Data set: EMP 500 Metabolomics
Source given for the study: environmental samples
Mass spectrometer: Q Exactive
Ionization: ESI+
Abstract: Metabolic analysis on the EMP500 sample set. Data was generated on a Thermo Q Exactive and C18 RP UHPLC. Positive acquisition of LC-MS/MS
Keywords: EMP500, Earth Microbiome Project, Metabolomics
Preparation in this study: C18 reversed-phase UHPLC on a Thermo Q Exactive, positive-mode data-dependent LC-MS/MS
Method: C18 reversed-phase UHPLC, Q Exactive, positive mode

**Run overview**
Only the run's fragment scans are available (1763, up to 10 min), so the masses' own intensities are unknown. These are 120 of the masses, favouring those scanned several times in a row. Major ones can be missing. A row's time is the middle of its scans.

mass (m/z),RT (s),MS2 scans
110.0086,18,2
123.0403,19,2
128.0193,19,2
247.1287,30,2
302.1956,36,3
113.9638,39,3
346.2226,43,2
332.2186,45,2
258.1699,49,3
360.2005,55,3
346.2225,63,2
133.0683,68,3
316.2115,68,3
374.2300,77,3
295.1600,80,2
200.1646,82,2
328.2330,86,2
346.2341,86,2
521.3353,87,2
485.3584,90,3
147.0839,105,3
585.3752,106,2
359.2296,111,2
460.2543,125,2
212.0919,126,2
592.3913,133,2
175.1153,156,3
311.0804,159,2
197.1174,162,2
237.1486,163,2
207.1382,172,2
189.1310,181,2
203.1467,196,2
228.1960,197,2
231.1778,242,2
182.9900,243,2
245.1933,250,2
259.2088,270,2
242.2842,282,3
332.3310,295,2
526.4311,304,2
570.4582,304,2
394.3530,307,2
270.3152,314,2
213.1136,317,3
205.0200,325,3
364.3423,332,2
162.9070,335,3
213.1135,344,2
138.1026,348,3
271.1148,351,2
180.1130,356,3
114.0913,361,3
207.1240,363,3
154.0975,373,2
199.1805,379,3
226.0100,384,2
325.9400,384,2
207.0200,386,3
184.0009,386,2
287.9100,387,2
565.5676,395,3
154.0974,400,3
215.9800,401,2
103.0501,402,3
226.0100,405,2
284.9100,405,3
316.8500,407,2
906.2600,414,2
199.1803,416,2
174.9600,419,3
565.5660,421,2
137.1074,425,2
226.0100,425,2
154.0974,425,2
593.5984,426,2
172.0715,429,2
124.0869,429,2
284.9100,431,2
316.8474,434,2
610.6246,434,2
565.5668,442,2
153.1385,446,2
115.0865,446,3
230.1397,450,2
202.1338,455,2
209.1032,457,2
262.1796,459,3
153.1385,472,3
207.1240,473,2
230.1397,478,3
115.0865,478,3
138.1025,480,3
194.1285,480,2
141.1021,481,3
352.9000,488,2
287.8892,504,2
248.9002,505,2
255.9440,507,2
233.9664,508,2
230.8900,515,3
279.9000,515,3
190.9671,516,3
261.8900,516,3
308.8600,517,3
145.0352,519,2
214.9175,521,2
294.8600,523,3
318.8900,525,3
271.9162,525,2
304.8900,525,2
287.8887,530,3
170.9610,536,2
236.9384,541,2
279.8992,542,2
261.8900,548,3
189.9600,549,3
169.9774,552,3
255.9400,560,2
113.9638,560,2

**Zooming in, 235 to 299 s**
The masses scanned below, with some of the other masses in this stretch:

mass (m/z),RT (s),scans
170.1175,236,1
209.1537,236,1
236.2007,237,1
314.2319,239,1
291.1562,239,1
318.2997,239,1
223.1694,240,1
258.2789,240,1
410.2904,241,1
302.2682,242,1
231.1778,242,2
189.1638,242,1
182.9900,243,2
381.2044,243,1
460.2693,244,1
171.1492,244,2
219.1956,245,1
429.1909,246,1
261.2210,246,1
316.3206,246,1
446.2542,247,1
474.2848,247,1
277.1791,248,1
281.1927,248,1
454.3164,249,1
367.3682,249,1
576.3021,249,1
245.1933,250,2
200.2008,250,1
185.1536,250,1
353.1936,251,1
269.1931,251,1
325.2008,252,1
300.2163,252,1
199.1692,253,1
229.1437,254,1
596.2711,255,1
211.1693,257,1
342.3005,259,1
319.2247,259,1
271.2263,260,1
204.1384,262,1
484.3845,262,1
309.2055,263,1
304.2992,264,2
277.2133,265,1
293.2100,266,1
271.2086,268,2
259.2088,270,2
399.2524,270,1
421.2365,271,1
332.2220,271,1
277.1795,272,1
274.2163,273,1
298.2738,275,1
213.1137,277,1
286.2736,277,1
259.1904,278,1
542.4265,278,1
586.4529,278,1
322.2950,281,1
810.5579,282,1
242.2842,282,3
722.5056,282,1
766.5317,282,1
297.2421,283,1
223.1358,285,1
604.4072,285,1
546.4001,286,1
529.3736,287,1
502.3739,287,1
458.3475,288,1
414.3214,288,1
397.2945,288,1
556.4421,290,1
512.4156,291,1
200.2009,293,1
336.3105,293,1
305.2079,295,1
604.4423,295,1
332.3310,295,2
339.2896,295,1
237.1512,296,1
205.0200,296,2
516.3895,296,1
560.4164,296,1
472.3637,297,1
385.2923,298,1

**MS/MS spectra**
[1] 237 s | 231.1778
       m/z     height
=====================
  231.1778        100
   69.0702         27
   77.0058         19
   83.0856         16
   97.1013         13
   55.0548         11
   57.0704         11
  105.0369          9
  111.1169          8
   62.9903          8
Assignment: C13H27OS+; most likely C13H26OS as [M+H]+. No structure assigned.
Ranked candidates for C13H26OS [M+H]+: 1-sulfinyltridecane, CCCCCCCCCCCCC=S=O (0.11); none of these (0.89)
Annotated peaks: 231.1778 C13H27OS+ (precursor); 111.1169 C8H15+; 105.0369 C4H9OS+; 97.1013 C7H13+; 83.0856 C6H11+; 77.0058 C2H5OS+; 69.0702 C5H9+; 62.9903 CH3OS+; 57.0704 C4H9+; 55.0548 C4H7+

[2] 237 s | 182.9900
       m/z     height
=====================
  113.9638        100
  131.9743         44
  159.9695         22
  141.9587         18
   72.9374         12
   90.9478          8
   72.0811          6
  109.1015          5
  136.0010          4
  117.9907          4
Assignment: Reads as inorganic or metal-containing ion.

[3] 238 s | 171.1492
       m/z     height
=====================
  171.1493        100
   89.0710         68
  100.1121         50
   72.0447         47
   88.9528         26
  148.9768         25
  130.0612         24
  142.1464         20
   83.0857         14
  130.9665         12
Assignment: C9H19N2O+; most likely C9H18N2O as [M+H]+. No structure assigned.
Ranked candidates for C9H18N2O [M+H]+: 3-Cyclohexyl-1,1-dimethylurea, CN(C)C(=O)NC1CCCCC1 (0.32); 1-Cyclohexyl-3-ethylurea, CCNC(=O)NC1CCCCC1 (0.04); none of these (0.64)
Annotated peaks: 171.1493 C9H19N2O+ (precursor); 100.1121 C6H14N+ loss of C3H5NO; 89.0710 C3H9N2O+ loss of C6H10; 83.0857 C6H11+ loss of C3H8N2O; 72.0447 C3H6NO+ loss of C6H13N

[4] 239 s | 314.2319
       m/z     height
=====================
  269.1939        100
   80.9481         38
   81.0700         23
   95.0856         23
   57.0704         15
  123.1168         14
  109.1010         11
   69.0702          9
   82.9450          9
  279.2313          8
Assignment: Composition C17H32NO4+; not identified further. A better scan would help confirm this. Much of the strong signal is not assigned to this ion.

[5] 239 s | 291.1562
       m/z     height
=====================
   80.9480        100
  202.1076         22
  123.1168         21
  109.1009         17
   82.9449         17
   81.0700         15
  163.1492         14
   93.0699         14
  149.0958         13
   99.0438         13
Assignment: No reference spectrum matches. No formula scored well. By mass alone: 163.1492 C12H19+, 123.1168 C9H15+, 109.1009 C8H13+, 93.0699 C7H9+, 81.0700 C6H9+.

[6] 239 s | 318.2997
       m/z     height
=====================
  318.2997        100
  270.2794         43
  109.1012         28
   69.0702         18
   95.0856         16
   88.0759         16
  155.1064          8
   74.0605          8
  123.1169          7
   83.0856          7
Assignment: Tentative composition C18H40NO3+.
Annotated peaks: 318.2997 C18H40NO3+ (precursor); 270.2794 C17H36NO+ loss of CH4O2; 155.1064 C9H15O2+; 123.1169 C9H15+; 109.1012 C8H13+; 95.0856 C7H11+; 88.0759 C4H10NO+; 83.0856 C6H11+; 74.0605 C3H8NO+; 69.0702 C5H9+

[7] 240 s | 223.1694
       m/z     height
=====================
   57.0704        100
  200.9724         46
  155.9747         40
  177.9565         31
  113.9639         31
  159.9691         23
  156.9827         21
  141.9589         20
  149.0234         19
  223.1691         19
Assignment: Composition C14H23O2+; not identified further. A better scan would help confirm this. Much of the strong signal is not assigned to this ion.

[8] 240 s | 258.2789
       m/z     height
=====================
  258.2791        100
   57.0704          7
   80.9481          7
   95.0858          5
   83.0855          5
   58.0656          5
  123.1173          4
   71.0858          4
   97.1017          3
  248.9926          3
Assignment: Tentative composition C16H36NO+.
Annotated peaks: 258.2791 C16H36NO+ (precursor); 123.1173 C9H15+; 97.1017 C7H13+; 95.0858 C7H11+; 83.0855 C6H11+; 71.0858 C5H11+; 58.0656 C3H8N+; 57.0704 C4H9+

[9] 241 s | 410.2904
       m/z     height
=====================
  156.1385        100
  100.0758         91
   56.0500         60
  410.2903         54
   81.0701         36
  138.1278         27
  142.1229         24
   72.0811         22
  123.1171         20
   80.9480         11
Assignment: Tentative composition C23H40NO5+.
Annotated peaks: 410.2903 C23H40NO5+ (precursor); 156.1385 C9H18NO+; 142.1229 C8H16NO+; 138.1278 C9H16N+; 123.1171 C9H15+; 100.0758 C5H10NO+; 81.0701 C6H9+; 72.0811 C4H10N+; 56.0500 C3H6N+

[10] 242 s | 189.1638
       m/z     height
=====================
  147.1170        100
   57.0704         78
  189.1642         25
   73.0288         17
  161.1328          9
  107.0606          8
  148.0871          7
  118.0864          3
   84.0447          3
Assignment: Composition C14H21+; not identified further.
Annotated peaks: 189.1642 C14H21+ (precursor); 161.1328 C12H17+ loss of C2H4; 147.1170 C11H15+ loss of C3H6; 57.0704 C4H9+

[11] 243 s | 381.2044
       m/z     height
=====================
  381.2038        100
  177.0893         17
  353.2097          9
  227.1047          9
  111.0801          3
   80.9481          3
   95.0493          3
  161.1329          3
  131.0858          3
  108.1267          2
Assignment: Tentative composition C22H30NaO4+.
Ranked candidates for C22H30O4 [M+Na]+: COc1cccc(CCCC(=O)CCC2(CC(C)C)C(=O)CCC2=O)c1 (0.14); CCCC1(CCC(=O)CCCc2cccc(OC)c2)C(=O)CCCC1=O (0.08); CC(C)(OC(=O)C1CC2CC1C1C3C=CC(C3)C21)C1CCCCC(=O)O1 (0.04); none of these (0.74)
Annotated peaks: 381.2038 C22H30NaO4+ (precursor); 353.2097 C21H30NaO3+ loss of CO; 227.1047 C13H16NaO2+; 177.0893 C9H14NaO2+; 161.1329 C12H17+; 131.0858 C10H11+; 111.0801 C7H11O+; 95.0493 C6H7O+

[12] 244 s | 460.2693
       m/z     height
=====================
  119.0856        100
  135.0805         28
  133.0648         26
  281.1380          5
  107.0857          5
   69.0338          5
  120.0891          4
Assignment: C26H38NO6+; most likely C26H34O6 as [M+NH4]+. No structure assigned. A better scan would help confirm this.
Annotated peaks: 281.1380 C15H21O5+; 135.0805 C9H11O+; 133.0648 C9H9O+; 119.0856 C9H11+; 107.0857 C8H11+; 69.0338 C4H5O+

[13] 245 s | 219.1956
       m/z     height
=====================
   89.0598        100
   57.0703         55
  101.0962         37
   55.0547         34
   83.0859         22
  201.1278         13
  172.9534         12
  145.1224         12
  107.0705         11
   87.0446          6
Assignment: Likely 1-[2-(2-butoxyethoxy)ethoxy]butane, CCCCOCCOCCOCCCC (C12H26O3, [M+H]+).
Ranked candidates for C12H26O3 [M+H]+: 1-[2-(2-butoxyethoxy)ethoxy]butane, CCCCOCCOCCOCCCC (0.71); none of these (0.29)
Annotated peaks: 145.1224 C8H17O2+ (*CCOCCOCCCC); 107.0705 C4H11O3+; 101.0962 C6H13O+ (*CCOCCCC); 87.0446 C4H7O2+; 83.0859 C6H11+; 57.0703 C4H9+ (*CCCC); 55.0547 C4H7+

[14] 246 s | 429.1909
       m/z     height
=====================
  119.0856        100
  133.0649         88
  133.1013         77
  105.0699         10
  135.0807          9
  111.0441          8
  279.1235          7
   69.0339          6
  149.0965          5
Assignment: Tentative composition C24H29O7+.
Annotated peaks: 279.1235 C15H19O5+; 149.0965 C10H13O+; 135.0807 C9H11O+; 133.1013 C10H13+; 133.0649 C9H9O+; 119.0856 C9H11+; 111.0441 C6H7O2+; 105.0699 C8H9+; 69.0339 C4H5O+

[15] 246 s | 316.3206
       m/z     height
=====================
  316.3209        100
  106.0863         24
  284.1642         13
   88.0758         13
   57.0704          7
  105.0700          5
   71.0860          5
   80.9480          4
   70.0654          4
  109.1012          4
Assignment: Composition C19H42NO2+; not identified further. A better scan would help confirm this.
Annotated peaks: 316.3209 C19H42NO2+ (precursor); 109.1012 C8H13+; 71.0860 C5H11+; 57.0704 C4H9+

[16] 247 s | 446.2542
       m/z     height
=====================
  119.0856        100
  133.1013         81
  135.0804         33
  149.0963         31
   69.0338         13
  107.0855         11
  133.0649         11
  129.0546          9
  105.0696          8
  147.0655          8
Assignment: C25H36NO6+; most likely C25H32O6 as [M+NH4]+. No structure assigned.
Ranked candidates for C25H32O6 [M+NH4]+: Cc1ccc(C2OC3COC(c4ccc(C(C)C)cc4)OC3C(C(O)CO)O2)cc1C (0.12); Cc1ccc(C2OCC3OC(c4ccc(C(C)C)cc4)OC(C(O)CO)C3O2)cc1C (0.04); none of these (0.84)
Annotated peaks: 149.0963 C10H13O+; 147.0655 C6H11O4+; 135.0804 C9H11O+; 133.1013 C10H13+; 133.0649 C9H9O+; 129.0546 C6H9O3+; 119.0856 C9H11+; 107.0855 C8H11+; 105.0696 C8H9+; 69.0338 C4H5O+

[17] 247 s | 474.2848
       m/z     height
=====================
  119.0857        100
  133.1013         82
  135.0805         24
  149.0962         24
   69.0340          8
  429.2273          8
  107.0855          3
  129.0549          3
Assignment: Tentative composition C27H40NO6+.
Annotated peaks: 429.2273 C25H33O6+ loss of C2H7N; 149.0962 C10H13O+; 135.0805 C9H11O+; 133.1013 C10H13+; 119.0857 C9H11+; 69.0340 C4H5O+

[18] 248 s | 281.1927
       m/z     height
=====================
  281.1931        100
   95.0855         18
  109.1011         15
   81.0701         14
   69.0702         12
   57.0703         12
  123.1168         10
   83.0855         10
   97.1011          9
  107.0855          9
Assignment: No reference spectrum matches. Ranked ion formulas (unconfirmed): C17H29OS+ 0.11. By mass alone: 123.1168 C9H15+, 109.1011 C8H13+, 107.0855 C8H11+, 97.1011 C7H13+, 95.0855 C7H11+, 83.0855 C6H11+, 81.0701 C6H9+, 69.0702 C5H9+, 57.0703 C4H9+.

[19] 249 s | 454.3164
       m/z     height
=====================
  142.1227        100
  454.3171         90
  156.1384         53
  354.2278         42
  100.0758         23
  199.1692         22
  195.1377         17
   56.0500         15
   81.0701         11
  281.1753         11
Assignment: C25H44NO6+; most likely C25H43NO6 as [M+H]+. No structure assigned.
Annotated peaks: 454.3171 C25H44NO6+ (precursor); 354.2278 C19H32NO5+; 281.1753 C16H25O4+; 199.1692 C12H23O2+; 195.1377 C12H19O2+; 156.1384 C9H18NO+; 142.1227 C8H16NO+; 100.0758 C5H10NO+; 81.0701 C6H9+; 56.0500 C3H6N+

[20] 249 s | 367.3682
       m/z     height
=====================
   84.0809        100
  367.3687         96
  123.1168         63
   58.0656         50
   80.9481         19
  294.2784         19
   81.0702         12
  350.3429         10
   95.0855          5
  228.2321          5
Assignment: [M+H]+ of C23H46N2O; a weak lead is N-(2,2,6,6-tetramethylpiperidin-4-yl)tetradecanamide, CCCCCCCCCCCCCC(=O)NC1CC(C)(C)NC(C)(C)C1 or something close to it.
Annotated peaks: 367.3687 C23H47N2O+ (precursor); 350.3429 C23H44NO+ loss of NH3; 294.2784 C19H36NO+ loss of C4H11N; 228.2321 C14H30NO+; 123.1168 C9H15+; 95.0855 C7H11+; 84.0809 C5H10N+; 81.0702 C6H9+; 58.0656 C3H8N+

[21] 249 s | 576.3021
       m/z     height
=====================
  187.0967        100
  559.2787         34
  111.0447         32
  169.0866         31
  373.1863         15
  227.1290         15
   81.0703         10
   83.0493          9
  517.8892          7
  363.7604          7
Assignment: C27H46NO12+; most likely C27H42O12 as [M+NH4]+. No structure assigned.
Annotated peaks: 559.2787 C27H43O12+ loss of NH3; 373.1863 C18H29O8+; 227.1290 C12H19O4+; 187.0967 C9H15O4+; 169.0866 C9H13O3+; 111.0447 C6H7O2+; 83.0493 C5H7O+; 81.0703 C6H9+

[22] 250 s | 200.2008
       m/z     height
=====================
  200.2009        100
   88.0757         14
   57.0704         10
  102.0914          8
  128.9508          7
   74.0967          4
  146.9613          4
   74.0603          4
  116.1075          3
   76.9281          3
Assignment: [M+H]+ of C12H25NO; a weak lead is Dodecanamide, CCCCCCCCCCCC(N)=O or something close to it.
Annotated peaks: 200.2009 C12H26NO+ (precursor); 116.1075 C6H14NO+ loss of C6H12; 102.0914 C5H12NO+ loss of C7H14; 88.0757 C4H10NO+; 74.0967 C4H12N+; 74.0603 C3H8NO+; 57.0704 C4H9+

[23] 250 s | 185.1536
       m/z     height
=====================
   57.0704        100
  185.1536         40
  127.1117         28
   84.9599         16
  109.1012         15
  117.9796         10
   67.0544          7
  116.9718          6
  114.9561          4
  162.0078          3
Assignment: Composition C11H21O2+; not identified further.
Ranked candidates for C11H22O3 [M+H-H2O]+: 2-Hydroxypropyl octanoate, CCCCCCCC(=O)OCC(C)O (0.12); 3-hydroxypropyl octanoate, CCCCCCCC(=O)OCCCO (0.03); none of these (0.85)
Annotated peaks: 185.1536 C11H21O2+ (precursor); 127.1117 C8H15O+ loss of C3H6O; 109.1012 C8H13+ loss of C3H8O2; 67.0544 C5H7+; 57.0704 C4H9+

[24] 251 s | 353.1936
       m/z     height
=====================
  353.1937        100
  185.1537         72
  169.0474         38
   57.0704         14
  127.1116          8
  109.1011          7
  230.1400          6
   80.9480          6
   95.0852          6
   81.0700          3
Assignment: C17H30NaO6+; most likely C17H30O6 as [M+Na]+. No structure assigned. A better scan would help confirm this.
Annotated peaks: 353.1937 C17H30NaO6+ (precursor); 185.1537 C11H21O2+; 169.0474 C6H10NaO4+; 127.1116 C8H15O+; 109.1011 C8H13+; 95.0852 C7H11+; 81.0700 C6H9+; 57.0704 C4H9+

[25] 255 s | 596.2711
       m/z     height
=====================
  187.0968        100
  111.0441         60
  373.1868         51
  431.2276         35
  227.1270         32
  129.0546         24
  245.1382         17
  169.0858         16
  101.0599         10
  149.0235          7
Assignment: Tentative composition C29H42NO12+.
Annotated peaks: 431.2276 C21H35O9+; 373.1868 C18H29O8+; 245.1382 C12H21O5+; 227.1270 C12H19O4+; 187.0968 C9H15O4+; 169.0858 C9H13O3+; 149.0235 C8H5O3+; 129.0546 C6H9O3+; 111.0441 C6H7O2+; 101.0599 C5H9O2+

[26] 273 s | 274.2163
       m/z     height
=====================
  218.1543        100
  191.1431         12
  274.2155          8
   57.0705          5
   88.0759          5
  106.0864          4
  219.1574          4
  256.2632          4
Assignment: Composition C18H28NO+; not identified further.
Annotated peaks: 274.2155 C18H28NO+ (precursor); 218.1543 C14H20NO+ loss of C4H8; 191.1431 C13H19O+ loss of C5H9N; 88.0759 C4H10NO+; 57.0705 C4H9+

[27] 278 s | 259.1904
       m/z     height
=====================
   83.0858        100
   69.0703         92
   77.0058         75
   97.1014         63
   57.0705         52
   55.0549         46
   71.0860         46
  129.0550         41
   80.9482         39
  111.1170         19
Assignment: Composition C14H27O4+; not identified further.
Annotated peaks: 129.0550 C6H9O3+; 111.1170 C8H15+; 97.1014 C7H13+; 83.0858 C6H11+; 71.0860 C5H11+; 69.0703 C5H9+; 57.0705 C4H9+; 55.0549 C4H7+

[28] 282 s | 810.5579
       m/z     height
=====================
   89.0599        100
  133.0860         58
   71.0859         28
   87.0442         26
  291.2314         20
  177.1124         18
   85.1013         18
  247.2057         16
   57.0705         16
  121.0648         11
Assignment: C41H80NO14+; most likely C41H76O14 as [M+NH4]+. No structure assigned. Likely class: Phenol ethers.
Ranked candidates for C41H76O14 [M+NH4]+: CCCCCCCCCc1ccc(OCCOCCOCCOCCOCCOCCOCCOCCOCCOCCOCCOCCOCCO)cc1 (0.46); CCCCCCC(C)(C)c1ccc(OCCOCCOCCOCCOCCOCCOCCOCCOCCOCCOCCOCCOCCO)cc1 (0.07); CCC(C)CCC(CC)c1ccc(OCCOCCOCCOCCOCCOCCOCCOCCOCCOCCOCCOCCOCCO)cc1 (0.05); CCCCCC(C)(CC)c1ccc(OCCOCCOCCOCCOCCOCCOCCOCCOCCOCCOCCOCCOCCO)cc1 (0.04); none of these (0.38)
Annotated peaks: 291.2314 C19H31O2+; 247.2057 C17H27O+; 177.1124 C8H17O4+; 133.0860 C6H13O3+; 121.0648 C8H9O+; 89.0599 C4H9O2+; 87.0442 C4H7O2+; 85.1013 C6H13+; 71.0859 C5H11+; 57.0705 C4H9+

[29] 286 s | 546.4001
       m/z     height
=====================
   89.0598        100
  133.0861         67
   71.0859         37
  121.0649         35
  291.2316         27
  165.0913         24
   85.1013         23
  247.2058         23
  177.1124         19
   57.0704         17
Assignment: [M+NH4]+ of C29H52O8; a weak lead is CCCCCCCCCc1ccc(OCCOCCOCCOCCOCCOCCOCCO)cc1 or something close to it.
Ranked candidates for C29H52O8 [M+NH4]+: CCCCCCCCCc1ccc(OCCOCCOCCOCCOCCOCCOCCO)cc1 (0.22); CCCCCCC(C)(C)c1ccc(OCCOCCOCCOCCOCCOCCOCCO)cc1 (0.18); none of these (0.60)
Annotated peaks: 291.2316 C19H31O2+; 247.2058 C17H27O+; 165.0913 C10H13O2+; 121.0649 C8H9O+; 85.1013 C6H13+; 71.0859 C5H11+; 57.0704 C4H9+

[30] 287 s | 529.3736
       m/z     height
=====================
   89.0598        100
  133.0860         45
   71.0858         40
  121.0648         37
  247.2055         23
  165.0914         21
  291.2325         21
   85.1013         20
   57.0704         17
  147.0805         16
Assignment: Appears at about the same time as scan 29, and together they fit one molecule, C29H52O8, as [M+NH4]+ there and [M+H]+ here. So this ion is probably C29H53O8+.
Ranked candidates for C29H52O8 [M+H]+: CCCCCCCCCc1ccc(OCCOCCOCCOCCOCCOCCOCCO)cc1 (0.43); CCCCCCC(C)(C)c1ccc(OCCOCCOCCOCCOCCOCCOCCO)cc1 (0.05); CCCCCCCCCc1ccccc1OCCOCCOCCOCCOCCOCCOCCO (0.03); none of these (0.49)
Annotated peaks: 291.2325 C19H31O2+; 247.2055 C17H27O+; 165.0914 C10H13O2+; 147.0805 C10H11O+; 121.0648 C8H9O+; 85.1013 C6H13+; 71.0858 C5H11+; 57.0704 C4H9+

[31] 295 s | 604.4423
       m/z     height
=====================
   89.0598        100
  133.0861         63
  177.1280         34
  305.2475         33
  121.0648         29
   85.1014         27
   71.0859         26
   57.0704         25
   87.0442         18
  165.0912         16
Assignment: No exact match. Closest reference: Nonoxynol-9, CCCCCCCCCc1ccc(OCCOCCOCCOCCOCCOCCOCCOCCOCCO)cc1 ([M+NH4]+ 634.4525), shifted by -30.0106 (-CH2O). That gives C32H58O9 ([M+NH4]+). Treat the relationship as a lead only.
Annotated peaks: 305.2475 C20H33O2+; 165.0912 C10H13O2+; 121.0648 C8H9O+; 87.0442 C4H7O2+; 85.1014 C6H13+; 71.0859 C5H11+; 57.0704 C4H9+

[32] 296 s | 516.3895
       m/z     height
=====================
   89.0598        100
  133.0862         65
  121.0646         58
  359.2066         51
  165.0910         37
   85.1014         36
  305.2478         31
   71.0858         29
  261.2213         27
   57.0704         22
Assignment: [M+NH4]+ of C28H50O7; a weak lead is CCCCCCCCCCc1ccc(OCCOCCOCCOCCOCCOCCO)cc1 or something close to it.
Ranked candidates for C28H50O7 [M+NH4]+: CCCCCCCCCCc1ccc(OCCOCCOCCOCCOCCOCCO)cc1 (0.30); CCCCCCCC(C)(C)c1ccc(OCCOCCOCCOCCOCCOCCO)cc1 (in silico) (0.03); none of these (0.67)
Annotated peaks: 359.2066 C18H31O7+; 261.2213 C18H29O+; 165.0910 C10H13O2+; 121.0646 C8H9O+; 85.1014 C6H13+; 71.0858 C5H11+; 57.0704 C4H9+

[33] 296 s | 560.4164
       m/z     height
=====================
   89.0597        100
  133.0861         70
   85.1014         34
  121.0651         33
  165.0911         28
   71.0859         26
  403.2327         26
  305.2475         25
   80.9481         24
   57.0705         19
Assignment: C30H58NO8+; most likely C30H54O8 as [M+NH4]+. No structure assigned.
Ranked candidates for C30H54O8 [M+NH4]+: CCCCCCCCCCc1ccc(OCCOCCOCCOCCOCCOCCOCCO)cc1 (in silico) (0.14); CCCCCCCC(C)(C)c1ccc(OCCOCCOCCOCCOCCOCCOCCO)cc1 (in silico) (0.04); none of these (0.82)
Annotated peaks: 403.2327 C20H35O8+; 305.2475 C20H33O2+; 165.0911 C10H13O2+; 121.0651 C8H9O+; 85.1014 C6H13+; 71.0859 C5H11+; 57.0705 C4H9+

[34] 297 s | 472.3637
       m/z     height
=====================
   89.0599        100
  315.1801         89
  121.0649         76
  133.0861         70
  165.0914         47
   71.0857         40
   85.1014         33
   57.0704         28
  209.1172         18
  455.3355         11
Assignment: Composition C26H50NO6+; not identified further.
Annotated peaks: 455.3355 C26H47O6+ loss of NH3; 315.1801 C16H27O6+; 209.1172 C12H17O3+; 165.0914 C10H13O2+; 121.0649 C8H9O+; 85.1014 C6H13+; 71.0857 C5H11+; 57.0704 C4H9+

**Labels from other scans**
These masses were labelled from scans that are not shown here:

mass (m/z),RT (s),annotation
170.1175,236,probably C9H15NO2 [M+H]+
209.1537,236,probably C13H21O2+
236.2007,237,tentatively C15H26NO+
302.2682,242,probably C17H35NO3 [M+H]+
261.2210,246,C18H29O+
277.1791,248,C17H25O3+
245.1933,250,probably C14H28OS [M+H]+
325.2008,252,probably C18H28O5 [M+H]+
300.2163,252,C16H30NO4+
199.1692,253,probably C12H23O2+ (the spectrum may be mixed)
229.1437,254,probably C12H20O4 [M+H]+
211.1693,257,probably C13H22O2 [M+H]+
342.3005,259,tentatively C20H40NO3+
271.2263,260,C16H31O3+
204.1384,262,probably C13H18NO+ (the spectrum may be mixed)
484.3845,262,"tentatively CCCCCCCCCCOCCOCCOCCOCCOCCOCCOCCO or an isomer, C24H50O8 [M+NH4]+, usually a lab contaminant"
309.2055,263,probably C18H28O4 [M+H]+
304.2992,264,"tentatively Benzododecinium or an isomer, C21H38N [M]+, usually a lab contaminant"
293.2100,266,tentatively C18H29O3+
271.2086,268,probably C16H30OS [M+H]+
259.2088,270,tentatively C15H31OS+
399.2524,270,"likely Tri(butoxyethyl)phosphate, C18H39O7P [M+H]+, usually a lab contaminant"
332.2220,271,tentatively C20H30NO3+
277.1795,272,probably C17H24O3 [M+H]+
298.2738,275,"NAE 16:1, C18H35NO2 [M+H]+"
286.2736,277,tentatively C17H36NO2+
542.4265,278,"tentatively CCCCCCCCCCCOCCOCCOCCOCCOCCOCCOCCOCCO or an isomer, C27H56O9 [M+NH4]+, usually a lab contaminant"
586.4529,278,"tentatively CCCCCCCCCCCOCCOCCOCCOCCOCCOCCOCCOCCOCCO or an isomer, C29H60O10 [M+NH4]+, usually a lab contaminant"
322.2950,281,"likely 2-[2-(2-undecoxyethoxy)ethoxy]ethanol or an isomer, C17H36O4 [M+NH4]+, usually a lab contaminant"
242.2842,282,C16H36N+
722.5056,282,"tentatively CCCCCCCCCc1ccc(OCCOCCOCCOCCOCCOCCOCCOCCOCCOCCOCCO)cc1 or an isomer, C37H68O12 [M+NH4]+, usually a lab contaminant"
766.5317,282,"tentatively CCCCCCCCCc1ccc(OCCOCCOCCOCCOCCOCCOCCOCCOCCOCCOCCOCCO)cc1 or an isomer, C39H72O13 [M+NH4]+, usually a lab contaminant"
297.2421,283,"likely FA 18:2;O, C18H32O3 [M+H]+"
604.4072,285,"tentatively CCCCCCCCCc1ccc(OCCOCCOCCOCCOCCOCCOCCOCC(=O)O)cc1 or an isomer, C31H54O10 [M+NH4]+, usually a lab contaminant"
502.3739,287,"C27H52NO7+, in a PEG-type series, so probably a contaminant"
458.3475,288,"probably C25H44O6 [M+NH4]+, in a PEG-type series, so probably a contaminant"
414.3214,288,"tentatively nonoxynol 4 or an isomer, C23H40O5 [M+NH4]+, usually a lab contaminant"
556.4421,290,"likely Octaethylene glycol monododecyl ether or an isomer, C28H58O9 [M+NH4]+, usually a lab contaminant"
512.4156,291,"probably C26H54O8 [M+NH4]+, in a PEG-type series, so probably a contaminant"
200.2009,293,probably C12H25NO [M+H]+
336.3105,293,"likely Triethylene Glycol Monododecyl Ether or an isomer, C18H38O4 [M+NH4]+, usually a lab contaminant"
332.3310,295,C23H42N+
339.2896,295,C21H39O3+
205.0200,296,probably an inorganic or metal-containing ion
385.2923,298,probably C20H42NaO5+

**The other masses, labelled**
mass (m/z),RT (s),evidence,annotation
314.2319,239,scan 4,probably C17H32NO4+ (the spectrum may be mixed)
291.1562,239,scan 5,not assigned
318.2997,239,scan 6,tentatively C18H40NO3+
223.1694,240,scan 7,probably C14H23O2+ (the spectrum may be mixed)
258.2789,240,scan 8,tentatively C16H36NO+
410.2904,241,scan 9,tentatively C23H40NO5+
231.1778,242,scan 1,probably C13H26OS [M+H]+
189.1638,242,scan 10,C14H21+
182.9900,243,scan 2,probably an inorganic or metal-containing ion
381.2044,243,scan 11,tentatively C22H30NaO4+
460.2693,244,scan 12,probably C26H34O6 [M+NH4]+
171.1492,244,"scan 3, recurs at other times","probably C9H18N2O [M+H]+ (perhaps background, or a peak's tail)"
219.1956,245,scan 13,"likely 1-[2-(2-butoxyethoxy)ethoxy]butane, C12H26O3 [M+H]+, usually a lab contaminant"
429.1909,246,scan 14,tentatively C24H29O7+
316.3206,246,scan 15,probably C19H42NO2+
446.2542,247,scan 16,probably C25H32O6 [M+NH4]+
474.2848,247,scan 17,tentatively C27H40NO6+
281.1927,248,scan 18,not assigned
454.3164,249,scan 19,probably C25H43NO6 [M+H]+
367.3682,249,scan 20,"tentatively N-(2,2,6,6-tetramethylpiperidin-4-yl)tetradecanamide or an isomer, C23H46N2O [M+H]+"
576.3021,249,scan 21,probably C27H42O12 [M+NH4]+
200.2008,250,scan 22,"tentatively Dodecanamide or an isomer, C12H25NO [M+H]+, usually a lab contaminant"
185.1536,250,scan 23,C11H21O2+
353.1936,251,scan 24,probably C17H30O6 [M+Na]+
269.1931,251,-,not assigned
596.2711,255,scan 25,tentatively C29H42NO12+
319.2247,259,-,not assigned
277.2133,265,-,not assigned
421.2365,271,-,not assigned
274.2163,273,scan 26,C18H28NO+
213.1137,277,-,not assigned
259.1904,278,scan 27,C14H27O4+
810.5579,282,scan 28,"probably C41H76O14 [M+NH4]+, in a PEG-type series, so probably a contaminant"
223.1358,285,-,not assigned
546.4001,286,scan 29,"tentatively CCCCCCCCCc1ccc(OCCOCCOCCOCCOCCOCCOCCO)cc1 or an isomer, C29H52O8 [M+NH4]+, usually a lab contaminant"
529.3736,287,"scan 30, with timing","probably [M+H]+ of the molecule that gives 546.4001 (tentatively CCCCCCCCCc1ccc(OCCOCCOCCOCCOCCOCCOCCO)cc1 or an isomer), usually a lab contaminant"
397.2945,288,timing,"probably [M+H]+ of the molecule that gives 414.3214 (tentatively nonoxynol 4 or an isomer), usually a lab contaminant"
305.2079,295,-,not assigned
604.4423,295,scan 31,probably C32H58O9 [M+NH4]+
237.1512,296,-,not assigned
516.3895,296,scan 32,"tentatively CCCCCCCCCCc1ccc(OCCOCCOCCOCCOCCOCCO)cc1 or an isomer, C28H50O7 [M+NH4]+, usually a lab contaminant"
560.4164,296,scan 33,probably C30H54O8 [M+NH4]+
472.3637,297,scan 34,C26H50NO6+

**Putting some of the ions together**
- At 286 s, 2 masses probably come from one molecule, tentatively CCCCCCCCCc1ccc(OCCOCCOCCOCCOCCOCCOCCO)cc1 or an isomer (C29H52O8), usually a lab contaminant: 546.4001 [M+NH4]+ and 529.3736 [M+H]+.
- At 288 s, 2 masses probably come from one molecule, tentatively nonoxynol 4 or an isomer (C23H40O5), usually a lab contaminant: 414.3214 [M+NH4]+ and 397.2945 [M+H]+.